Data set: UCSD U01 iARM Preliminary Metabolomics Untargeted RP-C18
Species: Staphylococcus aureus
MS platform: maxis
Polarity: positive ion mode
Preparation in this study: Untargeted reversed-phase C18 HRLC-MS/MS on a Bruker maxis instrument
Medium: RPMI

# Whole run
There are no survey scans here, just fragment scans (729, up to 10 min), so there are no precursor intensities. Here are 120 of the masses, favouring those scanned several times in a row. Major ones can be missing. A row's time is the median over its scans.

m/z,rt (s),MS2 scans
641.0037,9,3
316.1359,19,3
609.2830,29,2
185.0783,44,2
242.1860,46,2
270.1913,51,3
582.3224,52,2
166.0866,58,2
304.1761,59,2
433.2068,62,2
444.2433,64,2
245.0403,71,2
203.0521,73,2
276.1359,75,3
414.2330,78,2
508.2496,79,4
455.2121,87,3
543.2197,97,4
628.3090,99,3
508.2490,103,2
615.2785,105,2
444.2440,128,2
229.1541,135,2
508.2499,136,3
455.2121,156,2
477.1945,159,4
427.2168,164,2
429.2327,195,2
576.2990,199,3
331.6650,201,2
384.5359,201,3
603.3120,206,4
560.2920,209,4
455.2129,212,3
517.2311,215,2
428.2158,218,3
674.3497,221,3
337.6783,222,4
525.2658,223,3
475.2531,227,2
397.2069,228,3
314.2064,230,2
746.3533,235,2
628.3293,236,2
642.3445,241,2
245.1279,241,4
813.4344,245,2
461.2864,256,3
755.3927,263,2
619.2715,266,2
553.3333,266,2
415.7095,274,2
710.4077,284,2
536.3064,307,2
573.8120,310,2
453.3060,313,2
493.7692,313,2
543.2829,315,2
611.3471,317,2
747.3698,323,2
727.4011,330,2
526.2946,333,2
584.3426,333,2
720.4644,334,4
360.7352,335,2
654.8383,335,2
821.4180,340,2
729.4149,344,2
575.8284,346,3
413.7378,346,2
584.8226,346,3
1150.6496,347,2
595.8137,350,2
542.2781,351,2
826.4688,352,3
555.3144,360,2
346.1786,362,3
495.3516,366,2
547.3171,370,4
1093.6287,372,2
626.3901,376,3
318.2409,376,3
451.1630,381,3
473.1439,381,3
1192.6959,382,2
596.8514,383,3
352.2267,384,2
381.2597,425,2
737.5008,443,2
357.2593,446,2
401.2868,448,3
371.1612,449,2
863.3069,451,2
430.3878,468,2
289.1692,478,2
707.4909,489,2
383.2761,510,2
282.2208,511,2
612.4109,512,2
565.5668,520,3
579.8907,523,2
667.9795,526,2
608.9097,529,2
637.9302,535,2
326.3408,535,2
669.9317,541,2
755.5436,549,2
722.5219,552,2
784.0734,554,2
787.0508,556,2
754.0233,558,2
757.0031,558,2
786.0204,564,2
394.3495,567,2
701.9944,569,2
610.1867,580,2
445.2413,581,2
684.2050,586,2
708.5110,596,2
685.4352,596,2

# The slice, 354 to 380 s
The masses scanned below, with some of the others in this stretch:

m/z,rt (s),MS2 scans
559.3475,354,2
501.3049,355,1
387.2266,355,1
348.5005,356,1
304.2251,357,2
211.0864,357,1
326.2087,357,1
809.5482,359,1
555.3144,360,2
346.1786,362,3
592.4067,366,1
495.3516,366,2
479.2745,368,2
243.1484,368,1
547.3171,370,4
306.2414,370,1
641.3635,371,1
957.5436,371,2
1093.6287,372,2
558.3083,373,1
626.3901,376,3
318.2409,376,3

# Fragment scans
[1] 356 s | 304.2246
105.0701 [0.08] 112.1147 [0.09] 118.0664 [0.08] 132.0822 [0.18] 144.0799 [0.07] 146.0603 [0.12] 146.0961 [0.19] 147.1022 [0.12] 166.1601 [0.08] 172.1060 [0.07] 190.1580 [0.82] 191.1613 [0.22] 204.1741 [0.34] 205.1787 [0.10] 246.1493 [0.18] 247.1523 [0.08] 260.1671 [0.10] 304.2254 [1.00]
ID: Tentative formulas, best first: C19H30NO2+ 0.20.

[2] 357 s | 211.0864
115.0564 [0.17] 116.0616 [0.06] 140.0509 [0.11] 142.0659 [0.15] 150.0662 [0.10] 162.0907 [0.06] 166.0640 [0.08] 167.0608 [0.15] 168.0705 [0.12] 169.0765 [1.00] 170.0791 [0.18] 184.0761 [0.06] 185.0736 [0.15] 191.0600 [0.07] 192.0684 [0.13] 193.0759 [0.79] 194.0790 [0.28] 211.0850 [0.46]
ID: [M+H]+ of C13H10N2O, probably 1-acetyl beta carboline, CC(=O)c1nccc2c1[nH]c1ccccc12. (p = 0.90).
Peak assignments:
  m/z 211.0850 C13H11N2O+ precursor
  m/z 193.0759 C13H9N2+ loss of H2O
  m/z 185.0736 C11H9N2O+ loss of C2H2
  m/z 184.0761 C12H10NO+ loss of HCN
  m/z 169.0765 C11H9N2+ loss of C2H2O
  m/z 167.0608 C11H7N2+ loss of C2H4O
  m/z 166.0640 C12H8N+ loss of CH3NO
  m/z 142.0659 C10H8N+ loss of C3H3NO
  m/z 140.0509 C10H6N+ loss of C3H5NO
  m/z 115.0564 C9H7+ loss of C4H4N2O
Chance of each structure for C13H10N2O [M+H]+:
  1-acetyl beta carboline, CC(=O)c1nccc2c1[nH]c1ccccc12: 90%
  something else: 10%

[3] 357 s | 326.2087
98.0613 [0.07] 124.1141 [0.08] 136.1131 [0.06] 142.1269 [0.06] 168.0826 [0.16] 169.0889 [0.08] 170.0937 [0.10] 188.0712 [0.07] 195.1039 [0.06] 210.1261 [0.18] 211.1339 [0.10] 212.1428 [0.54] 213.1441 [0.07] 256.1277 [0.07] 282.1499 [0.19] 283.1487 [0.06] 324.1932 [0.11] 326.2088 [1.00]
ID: Tentative formulas, best first: C21H28NO2+ 0.21. By mass alone: 136.1131 C9H14N+, 124.1141 C8H14N+.

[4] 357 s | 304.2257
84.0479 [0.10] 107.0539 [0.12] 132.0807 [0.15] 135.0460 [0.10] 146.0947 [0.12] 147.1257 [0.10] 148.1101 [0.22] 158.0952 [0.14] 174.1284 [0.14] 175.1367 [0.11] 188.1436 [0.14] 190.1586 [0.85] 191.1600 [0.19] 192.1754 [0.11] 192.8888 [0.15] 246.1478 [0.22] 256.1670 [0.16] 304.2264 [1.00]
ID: Tentative composition C19H30NO2+. (p = 0.55).
Peak assignments:
  m/z 304.2264 C19H30NO2+ precursor
  m/z 246.1478 C15H20NO2+ loss of C4H10
  m/z 192.1754 C13H22N+
  m/z 190.1586 C13H20N+
  m/z 188.1436 C13H18N+
  m/z 174.1284 C12H16N+
  m/z 158.0952 C11H12N+
  m/z 135.0460 C8H7O2+
  m/z 132.0807 C9H10N+
Chance of each structure for C19H30NO2 [M]+:
  pentapiperium metilsulfate, CCC(C)C(C(=O)OC1CC[N+](C)(C)CC1)c1ccccc1: 24%
  something else: 76%

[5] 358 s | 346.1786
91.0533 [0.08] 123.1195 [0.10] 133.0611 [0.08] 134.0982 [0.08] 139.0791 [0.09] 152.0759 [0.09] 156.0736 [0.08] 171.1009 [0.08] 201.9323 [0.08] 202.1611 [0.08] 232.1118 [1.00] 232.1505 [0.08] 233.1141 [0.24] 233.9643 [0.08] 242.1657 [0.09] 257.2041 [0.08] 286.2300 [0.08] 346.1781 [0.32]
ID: Tentative composition C23H24NO2+. This scan alone may not settle the call. (p = 0.70).
Peak assignments:
  m/z 346.1781 C23H24NO2+ precursor
  m/z 232.1118 C17H14N+
  m/z 134.0982 C9H12N+
  m/z 91.0533 C7H7+

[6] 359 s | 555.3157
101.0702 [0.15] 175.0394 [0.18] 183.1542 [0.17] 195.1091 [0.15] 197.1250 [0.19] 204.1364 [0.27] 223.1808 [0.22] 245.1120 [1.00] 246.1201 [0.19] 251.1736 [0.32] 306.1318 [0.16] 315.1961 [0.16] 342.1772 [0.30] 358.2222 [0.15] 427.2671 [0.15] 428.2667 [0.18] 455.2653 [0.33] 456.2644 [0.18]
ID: By mass alone: 101.0702 C4H9N2O+.

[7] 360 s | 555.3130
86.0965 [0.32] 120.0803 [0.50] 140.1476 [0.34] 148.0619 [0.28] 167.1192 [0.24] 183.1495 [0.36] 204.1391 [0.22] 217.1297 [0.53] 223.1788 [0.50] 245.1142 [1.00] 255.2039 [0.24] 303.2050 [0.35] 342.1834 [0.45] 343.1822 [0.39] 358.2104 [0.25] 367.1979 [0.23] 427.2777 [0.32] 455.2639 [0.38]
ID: By mass alone: 86.0965 C5H12N+.

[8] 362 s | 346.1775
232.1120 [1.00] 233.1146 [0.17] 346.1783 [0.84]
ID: Tentative composition C23H24NO2+. This scan alone may not settle the call. (p = 0.72).
Peak assignments:
  m/z 346.1783 C23H24NO2+ precursor
  m/z 232.1120 C17H14N+

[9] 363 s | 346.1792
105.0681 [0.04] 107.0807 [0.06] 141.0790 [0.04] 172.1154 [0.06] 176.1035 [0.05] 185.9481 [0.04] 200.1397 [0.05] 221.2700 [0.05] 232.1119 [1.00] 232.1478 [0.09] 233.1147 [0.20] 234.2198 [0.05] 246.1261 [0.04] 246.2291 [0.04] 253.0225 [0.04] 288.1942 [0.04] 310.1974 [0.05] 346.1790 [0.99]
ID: Tentative composition C23H24NO2+. This scan alone may not settle the call. (p = 0.75).
Peak assignments:
  m/z 346.1790 C23H24NO2+ precursor
  m/z 246.1261 C18H16N+
  m/z 232.1119 C17H14N+

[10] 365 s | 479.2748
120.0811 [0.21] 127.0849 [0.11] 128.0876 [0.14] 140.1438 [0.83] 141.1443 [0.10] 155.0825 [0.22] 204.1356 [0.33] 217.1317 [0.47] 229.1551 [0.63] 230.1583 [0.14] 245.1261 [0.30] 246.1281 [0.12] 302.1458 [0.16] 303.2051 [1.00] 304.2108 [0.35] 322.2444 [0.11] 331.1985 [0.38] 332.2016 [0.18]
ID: By mass alone: 140.1438 C9H18N+.

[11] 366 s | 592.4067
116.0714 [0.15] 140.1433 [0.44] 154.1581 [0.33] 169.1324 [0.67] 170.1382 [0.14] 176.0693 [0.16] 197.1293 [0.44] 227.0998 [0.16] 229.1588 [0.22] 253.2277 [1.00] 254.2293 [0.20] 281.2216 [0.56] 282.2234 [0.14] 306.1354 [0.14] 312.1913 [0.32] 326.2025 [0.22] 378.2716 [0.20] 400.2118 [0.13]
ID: By mass alone: 154.1581 C10H20N+, 140.1433 C9H18N+, 116.0714 C5H10NO2+.

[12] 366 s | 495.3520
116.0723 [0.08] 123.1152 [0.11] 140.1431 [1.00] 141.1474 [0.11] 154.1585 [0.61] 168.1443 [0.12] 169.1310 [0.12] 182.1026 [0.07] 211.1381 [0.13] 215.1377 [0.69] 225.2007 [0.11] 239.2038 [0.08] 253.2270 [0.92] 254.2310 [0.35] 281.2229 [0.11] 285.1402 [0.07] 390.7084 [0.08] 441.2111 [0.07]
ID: By mass alone: 154.1585 C10H20N+, 140.1431 C9H18N+, 116.0723 C5H10NO2+.

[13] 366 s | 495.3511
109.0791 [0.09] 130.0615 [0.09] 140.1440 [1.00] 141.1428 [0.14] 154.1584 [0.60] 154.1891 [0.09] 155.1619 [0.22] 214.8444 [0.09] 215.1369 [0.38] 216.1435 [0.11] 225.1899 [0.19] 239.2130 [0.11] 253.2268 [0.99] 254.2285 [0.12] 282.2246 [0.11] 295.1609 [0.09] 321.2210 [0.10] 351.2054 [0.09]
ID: By mass alone: 154.1584 C10H20N+, 140.1440 C9H18N+.

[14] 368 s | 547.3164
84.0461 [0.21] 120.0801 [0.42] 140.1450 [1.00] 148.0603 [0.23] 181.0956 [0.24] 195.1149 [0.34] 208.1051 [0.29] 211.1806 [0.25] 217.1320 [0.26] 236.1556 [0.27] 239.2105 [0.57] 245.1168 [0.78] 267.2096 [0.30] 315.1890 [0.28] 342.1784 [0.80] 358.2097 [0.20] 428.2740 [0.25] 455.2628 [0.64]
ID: By mass alone: 140.1450 C9H18N+, 84.0461 C4H6NO+.

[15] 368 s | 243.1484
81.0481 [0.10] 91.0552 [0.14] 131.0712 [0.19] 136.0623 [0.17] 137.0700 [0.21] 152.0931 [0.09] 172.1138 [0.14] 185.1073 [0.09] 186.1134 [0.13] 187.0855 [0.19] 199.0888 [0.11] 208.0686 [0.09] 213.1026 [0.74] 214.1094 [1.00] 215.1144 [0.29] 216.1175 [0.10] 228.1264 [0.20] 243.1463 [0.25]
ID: Tentative composition C15H19N2O+. (p = 0.58).
Peak assignments:
  m/z 213.1026 C13H13N2O+ loss of C2H6
  m/z 199.0888 C12H11N2O+ loss of C3H8
  m/z 187.0855 C11H11N2O+ loss of C4H8
  m/z 185.1073 C12H13N2+ loss of C3H6O
  m/z 172.1138 C12H14N+ loss of C3H5NO
  m/z 137.0700 C7H9N2O+
  m/z 91.0552 C7H7+

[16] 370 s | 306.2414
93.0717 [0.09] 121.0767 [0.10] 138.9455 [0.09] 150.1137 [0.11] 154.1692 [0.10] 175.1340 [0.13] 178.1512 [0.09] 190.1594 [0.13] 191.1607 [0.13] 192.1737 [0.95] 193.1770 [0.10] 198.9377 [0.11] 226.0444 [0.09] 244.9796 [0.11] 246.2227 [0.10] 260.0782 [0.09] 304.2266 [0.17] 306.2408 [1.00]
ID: Tentative composition C19H32NO2+. (p = 0.69).
Peak assignments:
  m/z 306.2408 C19H32NO2+ precursor
  m/z 246.2227 C17H28N+ loss of C2H4O2
  m/z 192.1737 C13H22N+
  m/z 190.1594 C13H20N+
  m/z 93.0717 C7H9+

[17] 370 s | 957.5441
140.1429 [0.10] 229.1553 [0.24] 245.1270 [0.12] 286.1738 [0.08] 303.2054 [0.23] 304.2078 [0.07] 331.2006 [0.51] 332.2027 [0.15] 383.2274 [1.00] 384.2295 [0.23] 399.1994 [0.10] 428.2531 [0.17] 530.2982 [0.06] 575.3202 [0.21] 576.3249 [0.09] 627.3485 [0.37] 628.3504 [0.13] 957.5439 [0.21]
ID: Ion C51H73N8O10+, likely [M+H]+ of C51H72N8O10; structure open. (p = 0.81).
Peak assignments:
  m/z 957.5439 C51H73N8O10+ precursor
  m/z 286.1738 C8H24N5O6+
  m/z 140.1429 C9H18N+

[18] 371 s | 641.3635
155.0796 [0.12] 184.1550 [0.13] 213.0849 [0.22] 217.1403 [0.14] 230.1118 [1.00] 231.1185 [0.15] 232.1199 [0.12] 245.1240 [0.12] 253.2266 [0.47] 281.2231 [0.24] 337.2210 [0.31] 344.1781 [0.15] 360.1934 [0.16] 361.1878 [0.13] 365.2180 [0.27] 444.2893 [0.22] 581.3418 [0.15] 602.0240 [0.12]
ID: Neutral losses: C2H4O2 to 581.3418.

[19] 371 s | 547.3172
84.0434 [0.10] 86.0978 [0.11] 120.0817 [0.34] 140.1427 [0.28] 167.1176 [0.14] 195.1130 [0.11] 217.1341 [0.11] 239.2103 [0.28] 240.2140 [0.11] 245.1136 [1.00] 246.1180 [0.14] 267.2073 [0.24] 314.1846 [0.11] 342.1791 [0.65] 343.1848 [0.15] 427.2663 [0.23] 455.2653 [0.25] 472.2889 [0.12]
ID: Neutral losses: C2H5NO2 to 472.2889. By mass alone: 140.1427 C9H18N+, 120.0817 C8H10N+, 86.0978 C5H12N+.

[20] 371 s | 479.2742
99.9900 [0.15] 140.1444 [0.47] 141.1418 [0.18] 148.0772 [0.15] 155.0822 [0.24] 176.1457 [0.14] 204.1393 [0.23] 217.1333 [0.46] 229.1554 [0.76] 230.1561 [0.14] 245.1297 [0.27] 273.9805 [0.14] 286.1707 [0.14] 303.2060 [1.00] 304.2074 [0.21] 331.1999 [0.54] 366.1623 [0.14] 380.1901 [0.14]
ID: Tentative formulas, best first: C25H39N2O7+ 0.09. By mass alone: 140.1444 C9H18N+.

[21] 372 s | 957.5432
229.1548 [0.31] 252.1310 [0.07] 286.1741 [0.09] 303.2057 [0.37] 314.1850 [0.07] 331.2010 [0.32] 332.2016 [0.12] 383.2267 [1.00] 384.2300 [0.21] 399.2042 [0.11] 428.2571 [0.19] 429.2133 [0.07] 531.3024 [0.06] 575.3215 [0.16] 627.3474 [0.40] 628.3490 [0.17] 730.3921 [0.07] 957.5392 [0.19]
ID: Ion C51H73N8O10+, likely [M+H]+ of C51H72N8O10; structure open. (p = 0.78).
Peak assignments:
  m/z 957.5392 C51H73N8O10+ precursor
  m/z 252.1310 C7H18N5O5+

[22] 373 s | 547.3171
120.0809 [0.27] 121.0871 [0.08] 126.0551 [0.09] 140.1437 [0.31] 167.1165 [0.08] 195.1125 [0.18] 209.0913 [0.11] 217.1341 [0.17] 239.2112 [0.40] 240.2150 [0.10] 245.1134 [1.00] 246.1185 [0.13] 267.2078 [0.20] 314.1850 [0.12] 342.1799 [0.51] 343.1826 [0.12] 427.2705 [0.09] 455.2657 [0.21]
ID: By mass alone: 140.1437 C9H18N+.

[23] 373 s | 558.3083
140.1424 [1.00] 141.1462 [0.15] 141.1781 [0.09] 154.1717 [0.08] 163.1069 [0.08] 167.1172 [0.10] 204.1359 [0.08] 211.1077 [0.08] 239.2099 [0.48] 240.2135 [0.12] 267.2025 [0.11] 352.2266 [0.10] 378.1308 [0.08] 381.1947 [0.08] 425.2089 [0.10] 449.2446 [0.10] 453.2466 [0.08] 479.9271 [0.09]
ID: By mass alone: 163.1069 C6H15N2O3+, 140.1424 C9H18N+.

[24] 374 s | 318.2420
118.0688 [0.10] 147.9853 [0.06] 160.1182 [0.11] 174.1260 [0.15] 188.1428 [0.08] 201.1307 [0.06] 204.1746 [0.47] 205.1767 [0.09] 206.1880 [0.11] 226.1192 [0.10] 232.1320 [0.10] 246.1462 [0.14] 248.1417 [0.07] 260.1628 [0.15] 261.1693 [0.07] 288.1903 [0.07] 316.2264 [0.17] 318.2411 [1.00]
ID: Tentative composition C20H32NO2+.

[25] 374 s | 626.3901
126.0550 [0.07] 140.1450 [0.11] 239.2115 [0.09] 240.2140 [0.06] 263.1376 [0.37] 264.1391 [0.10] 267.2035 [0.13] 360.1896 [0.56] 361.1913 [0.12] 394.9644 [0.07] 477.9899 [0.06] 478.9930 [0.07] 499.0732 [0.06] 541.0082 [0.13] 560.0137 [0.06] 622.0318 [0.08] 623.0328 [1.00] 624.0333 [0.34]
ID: Tentative composition C34H52N5O6+. Much of the strong signal is not assigned to this ion.

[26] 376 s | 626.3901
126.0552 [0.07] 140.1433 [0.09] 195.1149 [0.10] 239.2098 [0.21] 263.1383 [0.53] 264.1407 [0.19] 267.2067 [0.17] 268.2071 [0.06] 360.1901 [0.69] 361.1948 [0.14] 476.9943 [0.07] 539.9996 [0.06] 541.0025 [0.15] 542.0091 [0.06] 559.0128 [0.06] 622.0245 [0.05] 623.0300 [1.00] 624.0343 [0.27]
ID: Tentative composition C34H52N5O6+. (p = 0.58).
Peak assignments:
  m/z 195.1149 C10H15N2O2+
  m/z 140.1433 C9H18N+
  m/z 126.0552 C6H8NO2+

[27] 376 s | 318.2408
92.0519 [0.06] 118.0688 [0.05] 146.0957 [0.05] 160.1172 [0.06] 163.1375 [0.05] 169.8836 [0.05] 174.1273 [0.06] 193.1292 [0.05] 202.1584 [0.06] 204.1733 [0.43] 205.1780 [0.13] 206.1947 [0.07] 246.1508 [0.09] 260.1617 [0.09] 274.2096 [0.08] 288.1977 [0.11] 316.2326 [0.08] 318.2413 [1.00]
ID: Tentative composition C20H32NO2+. This scan alone may not settle the call. (p = 0.84).
Peak assignments:
  m/z 318.2413 C20H32NO2+ precursor
  m/z 288.1977 C18H26NO2+ loss of C2H6
  m/z 246.1508 C15H20NO2+ loss of C5H12
  m/z 204.1733 C14H22N+
  m/z 202.1584 C14H20N+
  m/z 174.1273 C12H16N+
  m/z 146.0957 C10H12N+

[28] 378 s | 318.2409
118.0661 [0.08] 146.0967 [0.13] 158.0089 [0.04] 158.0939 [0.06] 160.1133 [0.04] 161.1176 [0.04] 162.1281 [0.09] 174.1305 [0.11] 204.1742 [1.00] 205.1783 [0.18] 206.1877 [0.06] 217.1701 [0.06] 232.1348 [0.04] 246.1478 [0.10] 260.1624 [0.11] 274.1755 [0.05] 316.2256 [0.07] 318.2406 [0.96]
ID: Tentative composition C20H32NO2+. (p = 0.60).
Peak assignments:
  m/z 318.2406 C20H32NO2+ precursor
  m/z 246.1478 C15H20NO2+ loss of C5H12
  m/z 232.1348 C14H18NO2+ loss of C6H14
  m/z 204.1742 C14H22N+
  m/z 162.1281 C11H16N+
  m/z 160.1133 C11H14N+
  m/z 146.0967 C10H12N+
  m/z 118.0661 C8H8N+

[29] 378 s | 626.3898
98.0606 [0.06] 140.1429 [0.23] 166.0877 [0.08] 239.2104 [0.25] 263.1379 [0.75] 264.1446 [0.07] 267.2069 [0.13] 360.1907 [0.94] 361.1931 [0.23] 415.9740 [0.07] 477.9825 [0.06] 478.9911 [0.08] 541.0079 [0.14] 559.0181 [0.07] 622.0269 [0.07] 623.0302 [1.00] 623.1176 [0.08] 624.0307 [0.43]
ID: Tentative composition C34H52N5O6+. (p = 0.58).
Peak assignments:
  m/z 267.2069 C15H27N2O2+
  m/z 239.2104 C14H27N2O+
  m/z 166.0877 C9H12NO2+
  m/z 140.1429 C9H18N+
  m/z 98.0606 C5H8NO+

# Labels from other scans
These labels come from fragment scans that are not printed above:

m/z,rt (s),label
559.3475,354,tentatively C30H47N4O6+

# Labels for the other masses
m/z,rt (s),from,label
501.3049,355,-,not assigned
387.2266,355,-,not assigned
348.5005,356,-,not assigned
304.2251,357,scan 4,tentatively C19H30NO2+
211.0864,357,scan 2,"likely 1-acetyl beta carboline, C13H10N2O [M+H]+"
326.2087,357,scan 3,not assigned
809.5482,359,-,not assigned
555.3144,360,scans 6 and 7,not assigned
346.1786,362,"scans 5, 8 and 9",tentatively C23H24NO2+
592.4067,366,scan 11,not assigned
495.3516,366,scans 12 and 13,not assigned
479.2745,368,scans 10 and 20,not assigned
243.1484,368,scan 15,tentatively C15H19N2O+
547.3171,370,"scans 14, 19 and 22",not assigned
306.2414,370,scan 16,tentatively C19H32NO2+
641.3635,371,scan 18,not assigned
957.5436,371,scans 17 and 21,probably C51H72N8O10 [M+H]+
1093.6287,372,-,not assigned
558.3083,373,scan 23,not assigned
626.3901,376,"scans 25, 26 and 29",tentatively C34H52N5O6+ (the spectrum may be mixed)
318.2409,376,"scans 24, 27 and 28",tentatively C20H32NO2+